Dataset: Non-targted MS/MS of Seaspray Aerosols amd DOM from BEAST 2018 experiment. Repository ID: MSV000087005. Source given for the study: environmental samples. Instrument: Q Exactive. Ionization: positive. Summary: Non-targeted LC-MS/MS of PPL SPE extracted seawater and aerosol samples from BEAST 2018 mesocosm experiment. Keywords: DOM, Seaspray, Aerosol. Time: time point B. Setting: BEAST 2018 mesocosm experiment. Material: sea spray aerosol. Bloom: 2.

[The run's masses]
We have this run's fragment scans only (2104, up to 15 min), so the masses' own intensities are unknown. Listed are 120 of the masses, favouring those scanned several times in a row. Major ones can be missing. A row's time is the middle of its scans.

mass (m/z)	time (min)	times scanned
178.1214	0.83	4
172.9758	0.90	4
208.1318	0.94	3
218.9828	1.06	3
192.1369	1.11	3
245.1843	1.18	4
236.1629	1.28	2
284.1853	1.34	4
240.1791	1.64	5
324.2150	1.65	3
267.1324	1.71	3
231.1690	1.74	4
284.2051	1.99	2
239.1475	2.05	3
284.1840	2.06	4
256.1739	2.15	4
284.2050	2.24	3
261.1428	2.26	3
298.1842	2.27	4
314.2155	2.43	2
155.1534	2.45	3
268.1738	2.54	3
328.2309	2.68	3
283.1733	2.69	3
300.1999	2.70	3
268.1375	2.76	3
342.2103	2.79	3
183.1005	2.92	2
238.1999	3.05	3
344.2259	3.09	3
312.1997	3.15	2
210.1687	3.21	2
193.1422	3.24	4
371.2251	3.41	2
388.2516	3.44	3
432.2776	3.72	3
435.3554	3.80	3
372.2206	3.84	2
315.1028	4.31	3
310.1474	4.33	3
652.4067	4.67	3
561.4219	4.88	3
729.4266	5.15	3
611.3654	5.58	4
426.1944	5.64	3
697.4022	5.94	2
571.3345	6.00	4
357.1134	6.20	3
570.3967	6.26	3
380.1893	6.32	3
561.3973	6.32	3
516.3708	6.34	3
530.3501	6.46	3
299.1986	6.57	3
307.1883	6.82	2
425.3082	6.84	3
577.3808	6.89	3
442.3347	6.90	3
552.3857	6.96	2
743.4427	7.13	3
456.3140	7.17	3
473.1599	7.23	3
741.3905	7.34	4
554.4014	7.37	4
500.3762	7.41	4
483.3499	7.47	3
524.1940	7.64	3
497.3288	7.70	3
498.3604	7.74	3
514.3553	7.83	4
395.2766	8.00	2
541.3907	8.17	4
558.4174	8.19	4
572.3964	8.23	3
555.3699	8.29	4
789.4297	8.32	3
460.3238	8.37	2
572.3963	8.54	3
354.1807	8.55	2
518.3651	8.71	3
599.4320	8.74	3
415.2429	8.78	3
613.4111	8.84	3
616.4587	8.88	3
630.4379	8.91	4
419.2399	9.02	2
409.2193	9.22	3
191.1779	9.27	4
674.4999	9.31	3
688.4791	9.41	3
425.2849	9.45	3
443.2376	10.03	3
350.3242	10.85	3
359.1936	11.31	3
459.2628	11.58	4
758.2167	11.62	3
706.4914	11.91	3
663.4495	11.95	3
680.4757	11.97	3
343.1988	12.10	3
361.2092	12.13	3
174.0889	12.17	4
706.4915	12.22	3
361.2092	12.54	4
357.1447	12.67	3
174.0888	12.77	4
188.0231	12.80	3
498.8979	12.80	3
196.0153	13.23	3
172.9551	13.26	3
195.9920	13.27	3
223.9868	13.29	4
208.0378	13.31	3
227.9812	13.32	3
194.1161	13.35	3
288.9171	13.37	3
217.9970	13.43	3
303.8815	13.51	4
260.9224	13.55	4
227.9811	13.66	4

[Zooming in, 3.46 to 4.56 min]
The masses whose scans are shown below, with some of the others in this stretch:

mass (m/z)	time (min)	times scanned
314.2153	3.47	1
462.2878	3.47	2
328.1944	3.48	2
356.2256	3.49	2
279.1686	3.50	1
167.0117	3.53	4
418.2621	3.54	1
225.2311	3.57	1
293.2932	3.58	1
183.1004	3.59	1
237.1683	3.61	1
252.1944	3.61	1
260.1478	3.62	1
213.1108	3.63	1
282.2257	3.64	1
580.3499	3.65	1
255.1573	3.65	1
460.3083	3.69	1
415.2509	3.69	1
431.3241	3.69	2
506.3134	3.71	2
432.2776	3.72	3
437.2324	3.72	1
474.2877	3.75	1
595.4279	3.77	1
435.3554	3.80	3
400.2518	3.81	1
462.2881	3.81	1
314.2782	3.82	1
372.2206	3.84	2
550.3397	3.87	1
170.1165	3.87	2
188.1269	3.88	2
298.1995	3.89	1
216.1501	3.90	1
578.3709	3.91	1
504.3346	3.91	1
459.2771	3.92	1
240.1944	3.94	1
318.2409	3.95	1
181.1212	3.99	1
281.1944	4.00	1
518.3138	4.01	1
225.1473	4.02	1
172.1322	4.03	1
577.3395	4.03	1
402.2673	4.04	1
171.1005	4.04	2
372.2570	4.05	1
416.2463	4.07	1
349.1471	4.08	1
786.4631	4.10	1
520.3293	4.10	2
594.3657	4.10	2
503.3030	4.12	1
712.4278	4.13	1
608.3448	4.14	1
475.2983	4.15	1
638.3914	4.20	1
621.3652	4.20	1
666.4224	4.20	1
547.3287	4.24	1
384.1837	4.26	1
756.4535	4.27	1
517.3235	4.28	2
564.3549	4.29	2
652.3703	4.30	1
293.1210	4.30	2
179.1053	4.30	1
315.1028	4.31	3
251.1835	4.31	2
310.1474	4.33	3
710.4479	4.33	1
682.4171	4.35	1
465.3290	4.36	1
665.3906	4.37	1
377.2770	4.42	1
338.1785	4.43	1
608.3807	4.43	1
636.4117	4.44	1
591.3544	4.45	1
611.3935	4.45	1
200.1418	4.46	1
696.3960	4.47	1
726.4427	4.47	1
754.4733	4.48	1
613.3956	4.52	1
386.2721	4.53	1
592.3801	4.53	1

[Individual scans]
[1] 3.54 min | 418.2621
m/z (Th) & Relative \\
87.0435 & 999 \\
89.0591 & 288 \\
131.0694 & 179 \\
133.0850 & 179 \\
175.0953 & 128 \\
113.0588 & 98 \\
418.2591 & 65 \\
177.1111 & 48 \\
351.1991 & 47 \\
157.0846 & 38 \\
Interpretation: Tentatively COC(O)COCCOCCOCCOCCOCCOCCOCCO or a related isomer (C17H36O10, [M+NH4]+). Confidence 0.51.
Candidates for C17H36O10 [M+NH4]+, with the chance of each: 17% COC(O)COCCOCCOCCOCCOCCOCCOCCO; 83% none of these
Annotated peaks: 87.0435 = C4H7O2+; 89.0591 = C4H9O2+; 113.0588 = C6H9O2+; 131.0694 = C6H11O3+; 133.0850 = C6H13O3+; 175.0953 = C8H15O4+; 177.1111 = C8H17O4+; 351.1991 = C16H31O8+; 418.2591 = C17H40NO10+ precursor

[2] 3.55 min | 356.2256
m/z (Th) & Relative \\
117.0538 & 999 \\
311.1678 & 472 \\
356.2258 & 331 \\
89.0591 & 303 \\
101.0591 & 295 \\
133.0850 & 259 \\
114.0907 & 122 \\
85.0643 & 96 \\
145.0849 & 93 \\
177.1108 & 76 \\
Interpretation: Likely formula C15H30O8 ([M+NH4]+, ion C15H34NO8+). Confidence 0.86.
Candidates for C15H30O8 [M+NH4]+, with the chance of each: 49% CCOC(=O)CCOCCOCCOCCOCCOCCO; 51% none of these
Annotated peaks: 85.0643 = C5H9O+; 89.0591 = C4H9O2+; 101.0591 = C5H9O2+; 117.0538 = C5H9O3+; 133.0850 = C6H13O3+; 145.0849 = C7H13O3+; 177.1108 = C8H17O4+; 311.1678 = C13H27O8+ loss of C2H7N; 356.2258 = C15H34NO8+ precursor

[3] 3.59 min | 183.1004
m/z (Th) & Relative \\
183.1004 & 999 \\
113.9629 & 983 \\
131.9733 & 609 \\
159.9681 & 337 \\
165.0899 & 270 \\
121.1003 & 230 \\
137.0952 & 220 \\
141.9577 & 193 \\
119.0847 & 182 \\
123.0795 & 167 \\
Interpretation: Ion formula probably C10H15O3+. This scan alone may not settle the call.

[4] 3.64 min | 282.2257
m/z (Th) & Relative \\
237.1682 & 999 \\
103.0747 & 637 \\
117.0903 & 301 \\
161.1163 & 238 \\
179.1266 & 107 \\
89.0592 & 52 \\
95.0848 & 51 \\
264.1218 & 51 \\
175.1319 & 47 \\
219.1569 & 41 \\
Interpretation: Likely formula C13H28O5 ([M+NH4]+, ion C13H32NO5+). Confidence 0.75.
Annotated peaks: 89.0592 = C4H9O2+; 95.0848 = C7H11+; 103.0747 = C5H11O2+; 117.0903 = C6H13O2+; 179.1266 = C8H19O4+; 219.1569 = C11H23O4+; 237.1682 = C11H25O5+ loss of C2H7N

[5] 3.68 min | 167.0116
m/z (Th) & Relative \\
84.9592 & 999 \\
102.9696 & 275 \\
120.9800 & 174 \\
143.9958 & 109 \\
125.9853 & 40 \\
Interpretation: Reads as inorganic or metal-containing ion. Confidence 0.80.

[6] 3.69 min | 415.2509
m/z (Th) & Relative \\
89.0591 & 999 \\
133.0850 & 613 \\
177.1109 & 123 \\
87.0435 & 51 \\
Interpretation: Formula C18H38O10, ion [M+H]+. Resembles Nonaethylene glycol (OCCOCCOCCOCCOCCOCCOCCOCCOCCO) but not peak for peak; possibly an isomer. Compound class: Organic oxygen compounds / Organooxygen compounds.
Annotated peaks: 87.0435 = C4H7O2+; 89.0591 = C4H9O2+; 133.0850 = C6H13O3+; 177.1109 = C8H17O4+

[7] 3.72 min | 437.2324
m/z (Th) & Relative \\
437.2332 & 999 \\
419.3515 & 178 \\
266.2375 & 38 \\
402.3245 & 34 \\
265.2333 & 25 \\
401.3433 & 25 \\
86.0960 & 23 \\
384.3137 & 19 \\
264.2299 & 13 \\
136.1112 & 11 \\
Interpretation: Appears at about the same time as scan 6, and together they fit one molecule, C18H38O10, as [M+H]+ there and [M+Na]+ here. Without that clue: Fragments with one fitting formula: 136.1112 C9H14N+, 86.0960 C5H12N+.

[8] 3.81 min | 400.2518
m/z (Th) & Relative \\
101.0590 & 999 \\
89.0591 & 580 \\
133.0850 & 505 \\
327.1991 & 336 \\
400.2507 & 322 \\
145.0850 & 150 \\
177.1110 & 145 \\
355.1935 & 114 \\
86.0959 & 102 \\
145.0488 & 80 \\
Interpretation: Likely formula C17H34O9 ([M+NH4]+, ion C17H38NO9+). Confidence 0.79.
Candidates for C17H34O9 [M+NH4]+, with the chance of each: 24% CCOC(=O)CCOCCOCCOCCOCCOCCOCCO; 11% OCCOCCOCCOCCOCCOCCOCCOCC1CO1; 65% none of these
Annotated peaks: 89.0591 = C4H9O2+; 101.0590 = C5H9O2+; 133.0850 = C6H13O3+; 145.0488 = C6H9O4+; 145.0850 = C7H13O3+; 177.1110 = C8H17O4+; 327.1991 = C14H31O8+ loss of C3H7NO; 355.1935 = C15H31O9+ loss of C2H7N; 400.2507 = C17H38NO9+ precursor

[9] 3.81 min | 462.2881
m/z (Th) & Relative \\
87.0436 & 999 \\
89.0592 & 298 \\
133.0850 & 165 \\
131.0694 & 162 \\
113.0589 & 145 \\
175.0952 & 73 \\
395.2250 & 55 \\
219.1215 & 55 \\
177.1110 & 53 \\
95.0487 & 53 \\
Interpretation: Likely formula C19H40O11 ([M+NH4]+, ion C19H44NO11+). Confidence 0.75. Likely class: Organooxygen compounds.
Candidates for C19H40O11 [M+NH4]+, with the chance of each: 18% COC(O)COCCOCCOCCOCCOCCOCCOCCOCCO; 5% OCCOCCOCCOCCOCCOCCOCCOCCOCCOCO; 77% none of these
Annotated peaks: 87.0436 = C4H7O2+; 89.0592 = C4H9O2+; 95.0487 = C6H7O+; 113.0589 = C6H9O2+; 131.0694 = C6H11O3+; 133.0850 = C6H13O3+; 175.0952 = C8H15O4+; 177.1110 = C8H17O4+; 219.1215 = C10H19O5+; 395.2250 = C18H35O9+

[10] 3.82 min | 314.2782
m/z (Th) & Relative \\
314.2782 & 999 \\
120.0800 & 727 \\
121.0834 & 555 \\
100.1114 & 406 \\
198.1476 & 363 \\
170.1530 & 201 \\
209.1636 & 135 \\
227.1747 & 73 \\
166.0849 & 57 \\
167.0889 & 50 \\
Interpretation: Formula candidates: C17H36N3O2+ 0.88. If right, neutral C17H35N3O2, [M+H]+. Under C17H36N3O2+: fragments: 227.1747 C12H23N2O2+, 198.1476 C11H20NO2+, 170.1530 C10H20NO+, 166.0849 C9H12NO2+, 120.0800 C8H10N+, 100.1114 C6H14N+.

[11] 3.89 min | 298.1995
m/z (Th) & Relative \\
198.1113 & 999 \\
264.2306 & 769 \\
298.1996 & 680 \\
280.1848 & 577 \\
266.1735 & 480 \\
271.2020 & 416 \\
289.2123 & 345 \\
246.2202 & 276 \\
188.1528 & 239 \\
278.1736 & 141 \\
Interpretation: Ion formula probably C16H28NO4+.

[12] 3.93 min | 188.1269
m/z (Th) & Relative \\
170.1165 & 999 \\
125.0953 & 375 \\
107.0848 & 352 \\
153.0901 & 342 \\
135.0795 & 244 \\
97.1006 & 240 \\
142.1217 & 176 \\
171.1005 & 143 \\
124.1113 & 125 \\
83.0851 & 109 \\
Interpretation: Tentatively 9-amino-9-oxononanoic acid, NC(=O)CCCCCCCC(=O)O (C9H17NO3, [M+H]+). Confidence 0.53. Likely class: Fatty Acyls.
Candidates for C9H17NO3 [M+H]+, with the chance of each: 53% 9-amino-9-oxononanoic acid, NC(=O)CCCCCCCC(=O)O; 7% 8-amino-7-oxononanoic acid, CC(N)C(=O)CCCCCC(=O)O; 5% 8-amino-2-methyl-8-oxooctanoic acid, CC(CCCCCC(N)=O)C(=O)O; 35% none of these
Annotated peaks: 83.0851 = C6H11+; 97.1006 = C7H13+ loss of C2H5NO3; 107.0848 = C8H11+; 124.1113 = C8H14N+ loss of CH2O2 + H2O; 125.0953 = C8H13O+ loss of CH5NO2; 135.0795 = C9H11O+ loss of 2 H2O + NH3; 142.1217 = C8H16NO+ loss of CH2O2; 153.0901 = C9H13O2+ loss of H2O + NH3; 170.1165 = C9H16NO2+ loss of H2O; 171.1005 = C9H15O3+ loss of NH3

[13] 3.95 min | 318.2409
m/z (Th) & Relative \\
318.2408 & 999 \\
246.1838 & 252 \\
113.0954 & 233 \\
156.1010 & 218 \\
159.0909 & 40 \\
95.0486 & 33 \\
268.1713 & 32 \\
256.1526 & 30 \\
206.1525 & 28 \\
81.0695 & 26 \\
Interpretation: Ion formula probably C20H32NO2+. Confidence 0.70.
Annotated peaks: 81.0695 = C6H9+; 95.0486 = C6H7O+; 113.0954 = C7H13O+; 156.1010 = C8H14NO2+; 206.1525 = C13H20NO+; 246.1838 = C16H24NO+ loss of C4H8O; 318.2408 = C20H32NO2+ precursor

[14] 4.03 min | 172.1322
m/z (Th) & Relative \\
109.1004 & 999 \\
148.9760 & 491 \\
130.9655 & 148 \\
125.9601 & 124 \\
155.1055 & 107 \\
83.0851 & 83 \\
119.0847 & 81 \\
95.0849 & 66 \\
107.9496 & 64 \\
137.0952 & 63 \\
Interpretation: Likely formula C9H14O2 ([M+NH4]+, ion C9H18NO2+). Confidence 0.86.
Annotated peaks: 83.0851 = C6H11+ loss of C3H7NO2; 95.0849 = C7H11+ loss of C2H7NO2; 109.1004 = C8H13+ loss of CH5NO2; 119.0847 = C9H11+ loss of 2 H2O + NH3; 137.0952 = C9H13O+ loss of H2O + NH3; 155.1055 = C9H15O2+ loss of NH3

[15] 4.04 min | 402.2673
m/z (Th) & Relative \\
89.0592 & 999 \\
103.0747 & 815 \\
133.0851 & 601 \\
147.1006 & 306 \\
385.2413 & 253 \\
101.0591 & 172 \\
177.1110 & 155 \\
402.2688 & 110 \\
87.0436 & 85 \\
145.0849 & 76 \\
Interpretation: [M+NH4]+ of C17H36O9, probably COCCOCCOCCOCCOCCOCCOCCOCCO. Confidence 0.75. Likely class: Organooxygen compounds.
Candidates for C17H36O9 [M+NH4]+, with the chance of each: 75% COCCOCCOCCOCCOCCOCCOCCOCCO; 25% none of these
Annotated peaks: 87.0436 = C4H7O2+; 89.0592 = C4H9O2+; 101.0591 = C5H9O2+; 103.0747 = C5H11O2+ (*CCOCCOC); 133.0851 = C6H13O3+; 145.0849 = C7H13O3+; 147.1006 = C7H15O3+ (*CCOCCOCCOC); 177.1110 = C8H17O4+; 385.2413 = C17H37O9+ loss of NH3; 402.2688 = C17H40NO9+ precursor

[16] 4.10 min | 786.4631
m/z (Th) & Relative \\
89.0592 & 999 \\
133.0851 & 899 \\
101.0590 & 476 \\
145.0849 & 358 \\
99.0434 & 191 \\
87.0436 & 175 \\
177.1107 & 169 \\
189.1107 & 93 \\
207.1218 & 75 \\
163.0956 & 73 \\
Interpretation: Fragments with one fitting formula: 163.0956 C7H15O4+, 145.0849 C7H13O3+, 133.0851 C6H13O3+, 101.0590 C5H9O2+, 99.0434 C5H7O2+, 89.0592 C4H9O2+, 87.0436 C4H7O2+.

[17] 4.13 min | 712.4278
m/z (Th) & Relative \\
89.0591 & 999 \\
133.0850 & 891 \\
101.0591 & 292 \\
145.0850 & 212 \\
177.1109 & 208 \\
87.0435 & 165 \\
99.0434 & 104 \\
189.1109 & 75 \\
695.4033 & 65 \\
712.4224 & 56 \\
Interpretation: Fragments with one fitting formula: 145.0850 C7H13O3+, 133.0850 C6H13O3+, 101.0591 C5H9O2+, 99.0434 C5H7O2+, 89.0591 C4H9O2+, 87.0435 C4H7O2+.

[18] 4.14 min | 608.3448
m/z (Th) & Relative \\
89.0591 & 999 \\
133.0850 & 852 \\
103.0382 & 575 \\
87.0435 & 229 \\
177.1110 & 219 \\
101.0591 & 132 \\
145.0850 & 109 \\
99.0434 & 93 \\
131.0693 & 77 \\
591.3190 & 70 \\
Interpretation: Ion formula probably C25H54NO15+. This spectrum alone may not be enough to confirm it. Confidence 0.56.
Candidates for C25H50O15 [M+NH4]+, with the chance of each: 7% OCCOCCOCCOCCOCCOCCOCCOCCOCCOCCOC1OCC(O)C(O)C1O (in silico); 3% OCCOCCOCCOCCOCCOCCOCCOCCOCCOCCOC1OC(CO)C(O)C1O (in silico); 90% none of these
Annotated peaks: 87.0435 = C4H7O2+; 89.0591 = C4H9O2+; 99.0434 = C5H7O2+; 101.0591 = C5H9O2+; 103.0382 = C4H7O3+; 131.0693 = C6H11O3+; 133.0850 = C6H13O3+; 145.0850 = C7H13O3+; 177.1110 = C8H17O4+; 591.3190 = C25H51O15+ loss of NH3

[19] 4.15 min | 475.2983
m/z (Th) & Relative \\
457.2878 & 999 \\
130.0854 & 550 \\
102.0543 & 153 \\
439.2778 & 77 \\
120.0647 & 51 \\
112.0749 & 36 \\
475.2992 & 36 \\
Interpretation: Ion formula probably C23H43N2O8+. Confidence 0.64.
Annotated peaks: 102.0543 = C4H8NO2+; 120.0647 = C4H10NO3+; 130.0854 = C6H12NO2+; 439.2778 = C23H39N2O6+ loss of 2 H2O; 457.2878 = C23H41N2O7+ loss of H2O; 475.2992 = C23H43N2O8+ precursor

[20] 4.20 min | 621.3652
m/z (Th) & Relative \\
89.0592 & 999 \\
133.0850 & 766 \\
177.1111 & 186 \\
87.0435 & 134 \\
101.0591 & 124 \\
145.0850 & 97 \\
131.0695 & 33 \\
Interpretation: Ion formula probably C27H57O15+. Confidence 0.89.
Annotated peaks: 87.0435 = C4H7O2+; 89.0592 = C4H9O2+; 101.0591 = C5H9O2+; 133.0850 = C6H13O3+; 145.0850 = C7H13O3+; 177.1111 = C8H17O4+

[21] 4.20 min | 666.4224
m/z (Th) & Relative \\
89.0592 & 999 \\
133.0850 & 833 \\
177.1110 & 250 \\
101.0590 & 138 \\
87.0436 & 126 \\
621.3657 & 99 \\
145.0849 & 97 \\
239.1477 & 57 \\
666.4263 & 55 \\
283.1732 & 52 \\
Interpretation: Likely formula C29H60O15 ([M+NH4]+, ion C29H64NO15+). Confidence 0.81. Likely class: Organooxygen compounds.
Candidates for C29H60O15 [M+NH4]+, with the chance of each: 16% COCCOCCOCCOCCOCCOCCOCCOCCOCCOCCOCCOCCOCCOCCO; 6% OCCOCCOCCOCCOCCOCCOCCCOCCOCCOCCOCCOCCOCCOCCO (in silico); 78% none of these
Annotated peaks: 87.0436 = C4H7O2+; 89.0592 = C4H9O2+; 101.0590 = C5H9O2+; 133.0850 = C6H13O3+; 145.0849 = C7H13O3+; 177.1110 = C8H17O4+; 239.1477 = C10H23O6+; 283.1732 = C12H27O7+; 621.3657 = C27H57O15+ loss of C2H7N; 666.4263 = C29H64NO15+ precursor

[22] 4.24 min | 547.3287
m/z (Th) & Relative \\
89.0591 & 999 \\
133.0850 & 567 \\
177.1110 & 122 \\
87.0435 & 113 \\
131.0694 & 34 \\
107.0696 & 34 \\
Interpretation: [M+H]+ of C24H50O13, probably dodecaethylene glycol, OCCOCCOCCOCCOCCOCCOCCOCCOCCOCCOCCOCCO. Confidence 0.84. Likely class: Organooxygen compounds.
Candidates for C24H50O13 [M+H]+, with the chance of each: 84% dodecaethylene glycol, OCCOCCOCCOCCOCCOCCOCCOCCOCCOCCOCCOCCO; 16% none of these
Annotated peaks: 87.0435 = C4H7O2+; 89.0591 = C4H9O2+ (*CCOCCO); 133.0850 = C6H13O3+ (*CCOCCOCCO); 177.1110 = C8H17O4+ (*CCOCCOCCOCCO)

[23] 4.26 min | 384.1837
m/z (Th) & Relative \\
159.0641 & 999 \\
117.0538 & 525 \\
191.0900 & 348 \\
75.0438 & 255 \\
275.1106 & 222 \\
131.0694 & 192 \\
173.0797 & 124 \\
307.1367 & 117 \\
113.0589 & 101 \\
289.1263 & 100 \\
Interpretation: Likely formula C15H26O10 ([M+NH4]+, ion C15H30NO10+). Confidence 0.99. Likely class: Glycerolipids.
Candidates for C15H26O10 [M+NH4]+, with the chance of each: 7% CC(=O)OCC(COCC(COCC(O)CO)OC(C)=O)OC(C)=O (in silico); 5% CC(=O)OCC(O)COCC(COCC(O)COC(C)=O)OC(C)=O; 88% none of these
Annotated peaks: 75.0438 = C3H7O2+; 113.0589 = C6H9O2+; 117.0538 = C5H9O3+; 131.0694 = C6H11O3+; 159.0641 = C7H11O4+; 173.0797 = C8H13O4+; 191.0900 = C8H15O5+; 275.1106 = C12H19O7+; 289.1263 = C13H21O7+; 307.1367 = C13H23O8+ loss of C2H7NO2

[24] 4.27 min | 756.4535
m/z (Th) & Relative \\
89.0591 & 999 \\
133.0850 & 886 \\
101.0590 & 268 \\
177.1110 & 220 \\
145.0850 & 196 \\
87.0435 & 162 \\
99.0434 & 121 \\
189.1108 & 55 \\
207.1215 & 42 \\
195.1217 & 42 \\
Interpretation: Fragments with one fitting formula: 145.0850 C7H13O3+, 133.0850 C6H13O3+, 101.0590 C5H9O2+, 99.0434 C5H7O2+, 89.0591 C4H9O2+, 87.0435 C4H7O2+.

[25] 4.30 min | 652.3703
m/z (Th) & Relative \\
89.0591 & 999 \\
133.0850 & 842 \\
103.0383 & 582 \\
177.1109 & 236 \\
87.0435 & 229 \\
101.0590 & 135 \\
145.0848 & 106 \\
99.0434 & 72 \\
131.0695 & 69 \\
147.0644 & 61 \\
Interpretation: Likely formula C27H54O16 ([M+NH4]+, ion C27H58NO16+). Confidence 0.98.
Annotated peaks: 87.0435 = C4H7O2+; 89.0591 = C4H9O2+; 99.0434 = C5H7O2+; 101.0590 = C5H9O2+; 103.0383 = C4H7O3+; 131.0695 = C6H11O3+; 133.0850 = C6H13O3+; 145.0848 = C7H13O3+; 147.0644 = C6H11O4+; 177.1109 = C8H17O4+

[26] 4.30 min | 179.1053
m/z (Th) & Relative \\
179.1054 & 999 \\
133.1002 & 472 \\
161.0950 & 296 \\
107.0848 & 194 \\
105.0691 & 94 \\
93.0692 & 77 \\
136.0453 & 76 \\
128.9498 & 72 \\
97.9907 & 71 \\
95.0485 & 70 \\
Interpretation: Likely formula C11H14O2 ([M+H]+, ion C11H15O2+). Confidence 0.75.
Candidates, with the chance of each: 19% Loliolide, CC1(C)CC(O)CC2(C)OC(=O)C=C12 as [M+H-H2O]+; 4% 4a,7-dimethyl-6,8a-dihydro-5H-chromen-2-one, CC1=CC2OC(=O)C=CC2(C)CC1 as [M+H]+; 77% none of these
Annotated peaks: 93.0692 = C7H9+ loss of C4H6O2; 95.0485 = C6H7O+ loss of C5H8O; 105.0691 = C8H9+ loss of C3H6O2; 107.0848 = C8H11+ loss of C3H4O2; 133.1002 = C10H13+ loss of CH2O2; 161.0950 = C11H13O+ loss of H2O; 179.1054 = C11H15O2+ precursor

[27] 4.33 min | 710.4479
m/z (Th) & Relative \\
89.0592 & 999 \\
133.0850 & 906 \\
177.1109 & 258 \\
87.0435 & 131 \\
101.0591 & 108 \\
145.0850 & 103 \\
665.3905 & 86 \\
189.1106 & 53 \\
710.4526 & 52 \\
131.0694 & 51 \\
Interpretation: Likely formula C31H64O16 ([M+NH4]+, ion C31H68NO16+). Confidence 0.84. Likely class: Organooxygen compounds.
Candidates for C31H64O16 [M+NH4]+, with the chance of each: 15% COCCOCCOCCOCCOCCOCCOCCOCCOCCOCCOCCOCCOCCOCCOCCO; 3% OCCOCCOCCOCCOCCOCCOCCCOCCOCCOCCOCCOCCOCCOCCOCCO (in silico); 3% CC(COCCOCCOCCOCCOCCOCCOCCO)OCCOCCOCCOCCOCCOCCOCCO (in silico); 3% OCCOCCOCCOCCOCCOCCOCCOCCCOCCOCCOCCOCCOCCOCCOCCO (in silico); 76% none of these
Annotated peaks: 87.0435 = C4H7O2+; 89.0592 = C4H9O2+; 101.0591 = C5H9O2+; 131.0694 = C6H11O3+; 133.0850 = C6H13O3+; 145.0850 = C7H13O3+; 177.1109 = C8H17O4+; 189.1106 = C9H17O4+; 665.3905 = C29H61O16+ loss of C2H7N; 710.4526 = C31H68NO16+ precursor

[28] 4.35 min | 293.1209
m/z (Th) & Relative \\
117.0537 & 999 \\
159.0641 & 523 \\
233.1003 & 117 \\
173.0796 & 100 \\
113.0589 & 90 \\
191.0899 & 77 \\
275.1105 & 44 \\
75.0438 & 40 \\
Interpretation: Likely formula C12H20O8 ([M+H]+, ion C12H21O8+). Confidence 1.00. Likely class: Glycerolipids.
Candidates for C12H20O8 [M+H]+, with the chance of each: 18% [3-(2,3-diacetyloxypropoxy)-2-hydroxypropyl] acetate, CC(=O)OCC(O)COCC(COC(C)=O)OC(C)=O; 15% CC(=O)OCC(COCC(CO)OC(C)=O)OC(C)=O; 10% [2-(2,3-diacetyloxypropoxy)-3-hydroxypropyl] acetate, CC(=O)OCC(CO)OCC(COC(C)=O)OC(C)=O; 57% none of these
Annotated peaks: 75.0438 = C3H7O2+; 113.0589 = C6H9O2+; 117.0537 = C5H9O3+; 159.0641 = C7H11O4+; 173.0796 = C8H13O4+; 191.0899 = C8H15O5+; 233.1003 = C10H17O6+ loss of C2H4O2; 275.1105 = C12H19O7+ loss of H2O

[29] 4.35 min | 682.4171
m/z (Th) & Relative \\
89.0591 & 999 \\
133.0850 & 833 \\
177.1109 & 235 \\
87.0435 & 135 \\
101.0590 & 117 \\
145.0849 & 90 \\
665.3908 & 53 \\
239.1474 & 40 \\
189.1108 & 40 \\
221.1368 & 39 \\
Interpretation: Likely formula C29H60O16 ([M+NH4]+, ion C29H64NO16+). Confidence 0.79.
Candidates for C29H60O16 [M+NH4]+, with the chance of each: 9% OCCOCCOCCOCCOCCOCCOCCOCC(O)COCCOCCOCCOCCOCCOCCO (in silico); 5% COC(O)COCCOCCOCCOCCOCCOCCOCCOCCOCCOCCOCCOCCOCCO; 3% OCCOCCOCCOCCOCCOCCOCC(O)CC(O)COCCOCCOCCOCCOCCOCCO (in silico); 83% none of these
Annotated peaks: 87.0435 = C4H7O2+; 89.0591 = C4H9O2+; 101.0590 = C5H9O2+; 133.0850 = C6H13O3+; 145.0849 = C7H13O3+; 177.1109 = C8H17O4+; 239.1474 = C10H23O6+; 665.3908 = C29H61O16+ loss of NH3

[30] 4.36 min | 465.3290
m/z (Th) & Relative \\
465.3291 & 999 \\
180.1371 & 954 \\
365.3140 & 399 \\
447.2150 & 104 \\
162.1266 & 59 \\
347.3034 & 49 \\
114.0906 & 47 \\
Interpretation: Formula candidates: C26H45N2O5+ 0.88. Under C26H45N2O5+: fragments: 365.3140 C22H41N2O2+, 347.3034 C22H39N2O+, 180.1371 C11H18NO+, 162.1266 C11H16N+, 114.0906 C6H12NO+.

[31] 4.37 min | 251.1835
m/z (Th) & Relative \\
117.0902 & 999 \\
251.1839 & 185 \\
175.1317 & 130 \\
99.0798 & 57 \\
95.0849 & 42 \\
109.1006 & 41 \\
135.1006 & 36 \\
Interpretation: Likely formula C12H26O5 ([M+H]+, ion C12H27O5+). Confidence 0.98. Likely class: Organooxygen compounds.
Candidates for C12H26O5 [M+H]+, with the chance of each: 29% CC(O)COCC(C)OC(C)COCC(C)O; 18% Tetrapropylene glycol, CC(O)COC(C)COC(C)COC(C)CO; 17% CC(O)COC(C)COCC(C)OCC(C)O; 9% 1-[2-[2-(2-hydroxypropoxy)propoxy]propoxy]propan-2-ol, CC(O)COCC(C)OCC(C)OCC(C)O; 9% 3-[3-[3-(3-hydroxypropoxy)propoxy]propoxy]propan-1-ol, OCCCOCCCOCCCOCCCO; 18% none of these
Annotated peaks: 95.0849 = C7H11+; 99.0798 = C6H11O+; 109.1006 = C8H13+; 117.0902 = C6H13O2+; 175.1317 = C9H19O3+ loss of C3H8O2; 251.1839 = C12H27O5+ precursor

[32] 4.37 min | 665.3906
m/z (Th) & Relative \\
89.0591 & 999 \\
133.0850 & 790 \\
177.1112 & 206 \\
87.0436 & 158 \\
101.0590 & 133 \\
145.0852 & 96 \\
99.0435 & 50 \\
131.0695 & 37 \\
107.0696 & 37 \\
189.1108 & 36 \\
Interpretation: Comes out with scan 29, and together they fit one molecule, C29H60O16, as [M+NH4]+ there and [M+H]+ here. So this ion is probably C29H61O16+.
Candidates for C29H60O16 [M+H]+, with the chance of each: 5% OCCOCCOCCOCCOCCOCCOCCOCC(O)COCCOCCOCCOCCOCCOCCO (in silico); 3% OCCOCCOCCOCCOCCOCCOCCOCCOCCOCCOCCOCCOCCOCC(O)CO (in silico); 3% OCCOCCOCCOCCOCCOCCOCCOCOCCOCCOCCOCCOCCOCCOCCO (in silico); 89% none of these
Annotated peaks: 87.0436 = C4H7O2+; 89.0591 = C4H9O2+; 99.0435 = C5H7O2+; 101.0590 = C5H9O2+; 133.0850 = C6H13O3+; 145.0852 = C7H13O3+; 177.1112 = C8H17O4+

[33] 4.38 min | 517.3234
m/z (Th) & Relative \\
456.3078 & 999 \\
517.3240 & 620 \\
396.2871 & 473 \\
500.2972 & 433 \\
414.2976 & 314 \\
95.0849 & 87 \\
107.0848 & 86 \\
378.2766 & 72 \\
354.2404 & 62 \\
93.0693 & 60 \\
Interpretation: The ion is C29H45N2O6+. Confidence 0.99.
Annotated peaks: 93.0693 = C7H9+; 95.0849 = C7H11+; 107.0848 = C8H11+; 354.2404 = C23H32NO2+; 378.2766 = C26H36NO+; 396.2871 = C26H38NO2+; 414.2976 = C26H40NO3+; 456.3078 = C28H42NO4+ loss of CH3NO2; 500.2972 = C29H42NO6+ loss of NH3; 517.3240 = C29H45N2O6+ precursor

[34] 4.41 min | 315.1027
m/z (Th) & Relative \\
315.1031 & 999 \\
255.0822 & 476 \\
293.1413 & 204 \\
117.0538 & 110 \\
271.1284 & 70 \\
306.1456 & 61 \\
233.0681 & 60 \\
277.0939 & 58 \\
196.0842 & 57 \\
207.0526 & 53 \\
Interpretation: Appears at about the same time as scan 28, and together they fit one molecule, C12H20O8, as [M+H]+ there and [M+Na]+ here. That would make the ion C12H20NaO8+.
Candidates for C12H20O8 [M+Na]+, with the chance of each: 10% [3-(2,3-diacetyloxypropoxy)-2-hydroxypropyl] acetate, CC(=O)OCC(O)COCC(COC(C)=O)OC(C)=O; 5% CC(=O)OCC(COCC(CO)OC(C)=O)OC(C)=O; 85% none of these
Annotated peaks: 117.0538 = C5H9O3+; 255.0822 = C10H16NaO6+ loss of C2H4O2; 315.1031 = C12H20NaO8+ precursor

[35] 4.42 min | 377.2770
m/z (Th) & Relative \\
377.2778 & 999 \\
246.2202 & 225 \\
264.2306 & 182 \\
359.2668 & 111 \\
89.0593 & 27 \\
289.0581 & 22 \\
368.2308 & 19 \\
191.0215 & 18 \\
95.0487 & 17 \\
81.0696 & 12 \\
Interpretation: The ion is C22H37N2O3+. Confidence 1.00.
Annotated peaks: 81.0696 = C6H9+; 95.0487 = C6H7O+; 246.2202 = C17H28N+; 264.2306 = C17H30NO+; 359.2668 = C22H35N2O2+ loss of H2O; 377.2778 = C22H37N2O3+ precursor

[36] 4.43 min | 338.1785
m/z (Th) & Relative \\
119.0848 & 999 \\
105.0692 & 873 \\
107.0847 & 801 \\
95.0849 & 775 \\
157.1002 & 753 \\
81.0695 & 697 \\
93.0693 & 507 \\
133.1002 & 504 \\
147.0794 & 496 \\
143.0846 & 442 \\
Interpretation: Formula candidates: C14H28NO8+ 0.87. Under C14H28NO8+: fragments: 157.1002 C12H13+, 147.0794 C10H11O+, 143.0846 C11H11+, 133.1002 C10H13+, 119.0848 C9H11+, 107.0847 C8H11+, 105.0692 C8H9+, 95.0849 C7H11+, 93.0693 C7H9+, 81.0695 C6H9+.

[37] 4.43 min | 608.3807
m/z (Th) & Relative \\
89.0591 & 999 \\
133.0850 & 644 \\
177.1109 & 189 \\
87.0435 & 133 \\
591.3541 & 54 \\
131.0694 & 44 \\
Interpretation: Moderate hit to HO-PEG13-OH, OCCOCCOCCOCCOCCOCCOCCOCCOCCOCCOCCOCCOCCO; C26H54O14 as [M+NH4]+. The formula is firmer than the structure.
Annotated peaks: 87.0435 = C4H7O2+; 89.0591 = C4H9O2+; 133.0850 = C6H13O3+; 177.1109 = C8H17O4+; 591.3541 = C26H55O14+ loss of NH3

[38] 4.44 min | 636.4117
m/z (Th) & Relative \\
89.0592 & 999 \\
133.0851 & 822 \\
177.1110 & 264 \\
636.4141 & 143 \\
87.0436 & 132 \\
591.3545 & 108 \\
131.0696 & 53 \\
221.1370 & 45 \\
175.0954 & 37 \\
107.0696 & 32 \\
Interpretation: Likely formula C28H58O14 ([M+NH4]+, ion C28H62NO14+). Confidence 0.94. Likely class: Organooxygen compounds.
Candidates for C28H58O14 [M+NH4]+, with the chance of each: 19% CCOCCOCCOCCOCCOCCOCCOCCOCCOCCOCCOCCOCCOCCO; 13% OCCOCCOCCOCCOCCOCCOCCCCOCCOCCOCCOCCOCCOCCO (in silico); 68% none of these
Annotated peaks: 87.0436 = C4H7O2+; 89.0592 = C4H9O2+; 131.0696 = C6H11O3+; 133.0851 = C6H13O3+; 177.1110 = C8H17O4+; 221.1370 = C10H21O5+; 591.3545 = C26H55O14+ loss of C2H7N; 636.4141 = C28H62NO14+ precursor

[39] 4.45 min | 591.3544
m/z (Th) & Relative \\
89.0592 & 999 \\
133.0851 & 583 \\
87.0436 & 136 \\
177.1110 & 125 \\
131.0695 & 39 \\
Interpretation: Appears at about the same time as scan 37, and the two masses fit one molecule, C26H54O14, as [M+NH4]+ there and [M+H]+ here. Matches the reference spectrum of HO-PEG13-OH. Formula C26H54O14, ion [M+H]+, structure C(COCCOCCOCCOCCOCCO)OCCOCCOCCOCCOCCOCCOCCO.
Annotated peaks: 87.0436 = C4H7O2+; 89.0592 = C4H9O2+ (*CCOCCO); 131.0695 = C6H11O3+; 133.0851 = C6H13O3+ (*CCOCCOCCO); 177.1110 = C8H17O4+ (*CCOCCOCCOCCO)

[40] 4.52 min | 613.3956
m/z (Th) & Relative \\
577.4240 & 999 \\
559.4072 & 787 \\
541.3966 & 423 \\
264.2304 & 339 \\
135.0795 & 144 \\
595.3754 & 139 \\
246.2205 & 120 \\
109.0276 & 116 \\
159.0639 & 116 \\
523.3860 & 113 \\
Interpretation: Fragments with one fitting formula: 159.0639 C7H11O4+, 135.0795 C9H11O+, 109.0276 C6H5O2+.

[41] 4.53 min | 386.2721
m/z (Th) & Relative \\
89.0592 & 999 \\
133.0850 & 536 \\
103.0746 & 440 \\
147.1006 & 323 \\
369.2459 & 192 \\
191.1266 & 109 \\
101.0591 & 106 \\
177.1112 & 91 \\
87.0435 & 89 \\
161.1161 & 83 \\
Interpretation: Likely formula C17H36O8 ([M+NH4]+, ion C17H40NO8+). Confidence 0.95. Likely class: Organooxygen compounds.
Annotated peaks: 87.0435 = C4H7O2+; 89.0592 = C4H9O2+; 101.0591 = C5H9O2+; 103.0746 = C5H11O2+; 133.0850 = C6H13O3+; 147.1006 = C7H15O3+; 161.1161 = C8H17O3+; 177.1112 = C8H17O4+; 191.1266 = C9H19O4+; 369.2459 = C17H37O8+ loss of NH3

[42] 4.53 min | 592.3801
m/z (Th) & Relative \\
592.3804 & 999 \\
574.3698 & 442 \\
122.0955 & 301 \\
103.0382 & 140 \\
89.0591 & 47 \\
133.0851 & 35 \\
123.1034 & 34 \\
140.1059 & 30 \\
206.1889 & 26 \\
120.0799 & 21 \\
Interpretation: The ion is C33H54NO8+. Confidence 0.94.
Annotated peaks: 103.0382 = C4H7O3+; 120.0799 = C8H10N+; 122.0955 = C8H12N+; 140.1059 = C8H14NO+; 206.1889 = C14H24N+; 574.3698 = C33H52NO7+ loss of H2O; 592.3804 = C33H54NO8+ precursor

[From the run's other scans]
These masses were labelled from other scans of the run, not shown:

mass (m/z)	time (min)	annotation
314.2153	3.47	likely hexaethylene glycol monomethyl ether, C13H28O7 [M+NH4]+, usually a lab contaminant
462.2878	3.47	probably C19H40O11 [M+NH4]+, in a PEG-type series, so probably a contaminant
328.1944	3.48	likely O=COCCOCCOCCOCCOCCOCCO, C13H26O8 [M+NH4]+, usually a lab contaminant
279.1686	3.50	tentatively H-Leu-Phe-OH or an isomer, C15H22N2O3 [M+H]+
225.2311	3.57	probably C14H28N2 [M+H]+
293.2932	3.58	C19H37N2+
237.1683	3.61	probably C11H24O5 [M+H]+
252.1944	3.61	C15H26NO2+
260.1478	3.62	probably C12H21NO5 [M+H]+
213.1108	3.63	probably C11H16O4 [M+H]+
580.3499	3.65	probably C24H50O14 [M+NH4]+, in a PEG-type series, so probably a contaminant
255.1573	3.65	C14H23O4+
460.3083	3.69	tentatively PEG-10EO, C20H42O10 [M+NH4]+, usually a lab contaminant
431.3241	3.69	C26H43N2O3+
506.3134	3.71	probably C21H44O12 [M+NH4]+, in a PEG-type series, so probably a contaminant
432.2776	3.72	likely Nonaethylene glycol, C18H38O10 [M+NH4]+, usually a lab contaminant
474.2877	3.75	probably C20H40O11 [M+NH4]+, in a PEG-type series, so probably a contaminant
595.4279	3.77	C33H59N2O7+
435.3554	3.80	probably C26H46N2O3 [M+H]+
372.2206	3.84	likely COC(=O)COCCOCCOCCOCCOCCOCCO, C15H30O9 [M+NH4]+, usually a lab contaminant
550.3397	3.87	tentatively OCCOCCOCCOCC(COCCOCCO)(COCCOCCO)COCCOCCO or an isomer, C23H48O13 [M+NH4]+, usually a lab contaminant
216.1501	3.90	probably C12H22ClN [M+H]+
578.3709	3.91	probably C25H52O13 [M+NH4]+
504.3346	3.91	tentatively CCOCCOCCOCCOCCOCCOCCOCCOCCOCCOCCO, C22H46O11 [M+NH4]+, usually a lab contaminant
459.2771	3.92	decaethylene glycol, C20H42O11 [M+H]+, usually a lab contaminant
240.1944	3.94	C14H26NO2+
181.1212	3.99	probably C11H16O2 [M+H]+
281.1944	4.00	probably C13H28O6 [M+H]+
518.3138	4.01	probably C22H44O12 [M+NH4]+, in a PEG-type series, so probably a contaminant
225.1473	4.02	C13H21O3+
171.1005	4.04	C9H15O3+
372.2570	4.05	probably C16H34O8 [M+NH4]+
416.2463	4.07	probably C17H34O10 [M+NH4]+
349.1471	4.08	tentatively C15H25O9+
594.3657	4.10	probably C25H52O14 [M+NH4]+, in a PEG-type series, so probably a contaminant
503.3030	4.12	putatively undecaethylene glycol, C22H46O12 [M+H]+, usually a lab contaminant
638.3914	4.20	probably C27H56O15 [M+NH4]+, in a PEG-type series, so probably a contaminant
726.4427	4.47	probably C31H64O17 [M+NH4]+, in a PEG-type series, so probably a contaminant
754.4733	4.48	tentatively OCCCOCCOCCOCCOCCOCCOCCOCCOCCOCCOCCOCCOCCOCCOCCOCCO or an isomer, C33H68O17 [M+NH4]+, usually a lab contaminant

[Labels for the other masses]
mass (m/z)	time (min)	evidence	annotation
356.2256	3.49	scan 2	probably C15H30O8 [M+NH4]+
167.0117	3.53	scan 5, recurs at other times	probably an inorganic or metal-containing ion (perhaps background, or a peak's tail)
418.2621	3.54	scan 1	tentatively COC(O)COCCOCCOCCOCCOCCOCCOCCO or an isomer, C17H36O10 [M+NH4]+, usually a lab contaminant
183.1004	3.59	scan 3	tentatively C10H15O3+
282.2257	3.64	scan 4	probably C13H28O5 [M+NH4]+
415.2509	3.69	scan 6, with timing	probably [M+H]+ of the molecule that gives 432.2776 (likely Nonaethylene glycol), usually a lab contaminant
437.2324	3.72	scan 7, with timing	probably [M+Na]+ of the molecule that gives 432.2776 (likely Nonaethylene glycol), usually a lab contaminant
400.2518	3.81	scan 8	probably C17H34O9 [M+NH4]+
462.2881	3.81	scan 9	probably C19H40O11 [M+NH4]+, in a PEG-type series, so probably a contaminant
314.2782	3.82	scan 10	no label
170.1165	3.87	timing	probably [M+H-H2O]+ of the molecule that gives 188.1269 (tentatively 9-amino-9-oxononanoic acid)
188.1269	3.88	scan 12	tentatively 9-amino-9-oxononanoic acid, C9H17NO3 [M+H]+
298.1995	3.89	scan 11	tentatively C16H28NO4+
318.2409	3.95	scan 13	tentatively C20H32NO2+
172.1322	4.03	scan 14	probably C9H14O2 [M+NH4]+
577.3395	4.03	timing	probably [M+H]+ of the molecule that gives 594.3657 (C25H52O14), in a PEG-type series, so probably a contaminant
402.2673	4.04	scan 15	likely COCCOCCOCCOCCOCCOCCOCCOCCO, C17H36O9 [M+NH4]+, usually a lab contaminant
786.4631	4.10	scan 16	no label
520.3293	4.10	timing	probably [M+NH4]+ of the molecule that gives 503.3030 (putatively undecaethylene glycol), usually a lab contaminant
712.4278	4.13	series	probably a PEG-type polymer or detergent, in a series with steps of C2H4O
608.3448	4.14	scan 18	tentatively C25H54NO15+
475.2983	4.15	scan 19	tentatively C23H43N2O8+
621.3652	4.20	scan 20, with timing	probably [M+H]+ of the molecule that gives 638.3914 (C27H56O15), in a PEG-type series, so probably a contaminant
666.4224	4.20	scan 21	probably C29H60O15 [M+NH4]+
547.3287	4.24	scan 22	likely dodecaethylene glycol, C24H50O13 [M+H]+, usually a lab contaminant
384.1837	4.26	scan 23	probably C15H26O10 [M+NH4]+
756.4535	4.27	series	probably a PEG-type polymer or detergent, in a series with steps of C2H4O
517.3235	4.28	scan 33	C29H45N2O6+
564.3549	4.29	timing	probably [M+NH4]+ of the molecule that gives 547.3287 (likely dodecaethylene glycol), usually a lab contaminant
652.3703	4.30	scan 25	probably C27H54O16 [M+NH4]+
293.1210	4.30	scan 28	probably C12H20O8 [M+H]+
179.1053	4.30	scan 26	probably C11H14O2 [M+H]+
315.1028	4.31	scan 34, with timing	probably [M+Na]+ of the molecule that gives 293.1210 (C12H20O8)
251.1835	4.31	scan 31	probably C12H26O5 [M+H]+
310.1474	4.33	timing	probably [M+NH4]+ of the molecule that gives 293.1210 (C12H20O8)
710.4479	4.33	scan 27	probably C31H64O16 [M+NH4]+
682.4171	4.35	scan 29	probably C29H60O16 [M+NH4]+, in a PEG-type series, so probably a contaminant
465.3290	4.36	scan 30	no label
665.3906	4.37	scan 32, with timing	probably [M+H]+ of the molecule that gives 682.4171 (C29H60O16), in a PEG-type series, so probably a contaminant
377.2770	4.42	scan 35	C22H37N2O3+
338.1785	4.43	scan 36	no label
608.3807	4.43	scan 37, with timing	probably [M+NH4]+ of the molecule that gives 591.3544 (putatively HO-PEG13-OH), usually a lab contaminant
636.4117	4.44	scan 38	probably C28H58O14 [M+NH4]+, in a PEG-type series, so probably a contaminant
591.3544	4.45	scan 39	putatively HO-PEG13-OH, C26H54O14 [M+H]+, usually a lab contaminant
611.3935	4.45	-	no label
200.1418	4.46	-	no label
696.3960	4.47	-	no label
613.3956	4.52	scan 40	no label
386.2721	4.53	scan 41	probably C17H36O8 [M+NH4]+
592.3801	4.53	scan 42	C33H54NO8+

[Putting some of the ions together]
- At 3.72 min, 3 masses probably come from one molecule, likely Nonaethylene glycol (C18H38O10), usually a lab contaminant: 432.2776 [M+NH4]+, 415.2509 [M+H]+ and 437.2324 [M+Na]+.
- At 3.88 min, 2 masses probably come from one molecule, tentatively 9-amino-9-oxononanoic acid (C9H17NO3): 188.1269 [M+H]+ and 170.1165 [M+H-H2O]+.
- At 4.10 min, 2 masses probably come from one molecule, C25H52O14, in a PEG-type series, so probably a contaminant: 594.3657 [M+NH4]+ and 577.3395 [M+H]+.
- At 4.12 min, 2 masses probably come from one molecule, putatively undecaethylene glycol (C22H46O12), usually a lab contaminant: 503.3030 [M+H]+ and 520.3293 [M+NH4]+.
- At 4.20 min, 2 masses probably come from one molecule, C27H56O15, in a PEG-type series, so probably a contaminant: 638.3914 [M+NH4]+ and 621.3652 [M+H]+.
- At 4.24 min, 2 masses probably come from one molecule, likely dodecaethylene glycol (C24H50O13), usually a lab contaminant: 547.3287 [M+H]+ and 564.3549 [M+NH4]+.
- At 4.30 min, 3 masses probably come from one molecule, C12H20O8: 293.1210 [M+H]+, 315.1028 [M+Na]+ and 310.1474 [M+NH4]+.
- At 4.35 min, 2 masses probably come from one molecule, C29H60O16, in a PEG-type series, so probably a contaminant: 682.4171 [M+NH4]+ and 665.3906 [M+H]+.
- At 4.45 min, 2 masses probably come from one molecule, putatively HO-PEG13-OH (C26H54O14), usually a lab contaminant: 591.3544 [M+H]+ and 608.3807 [M+NH4]+.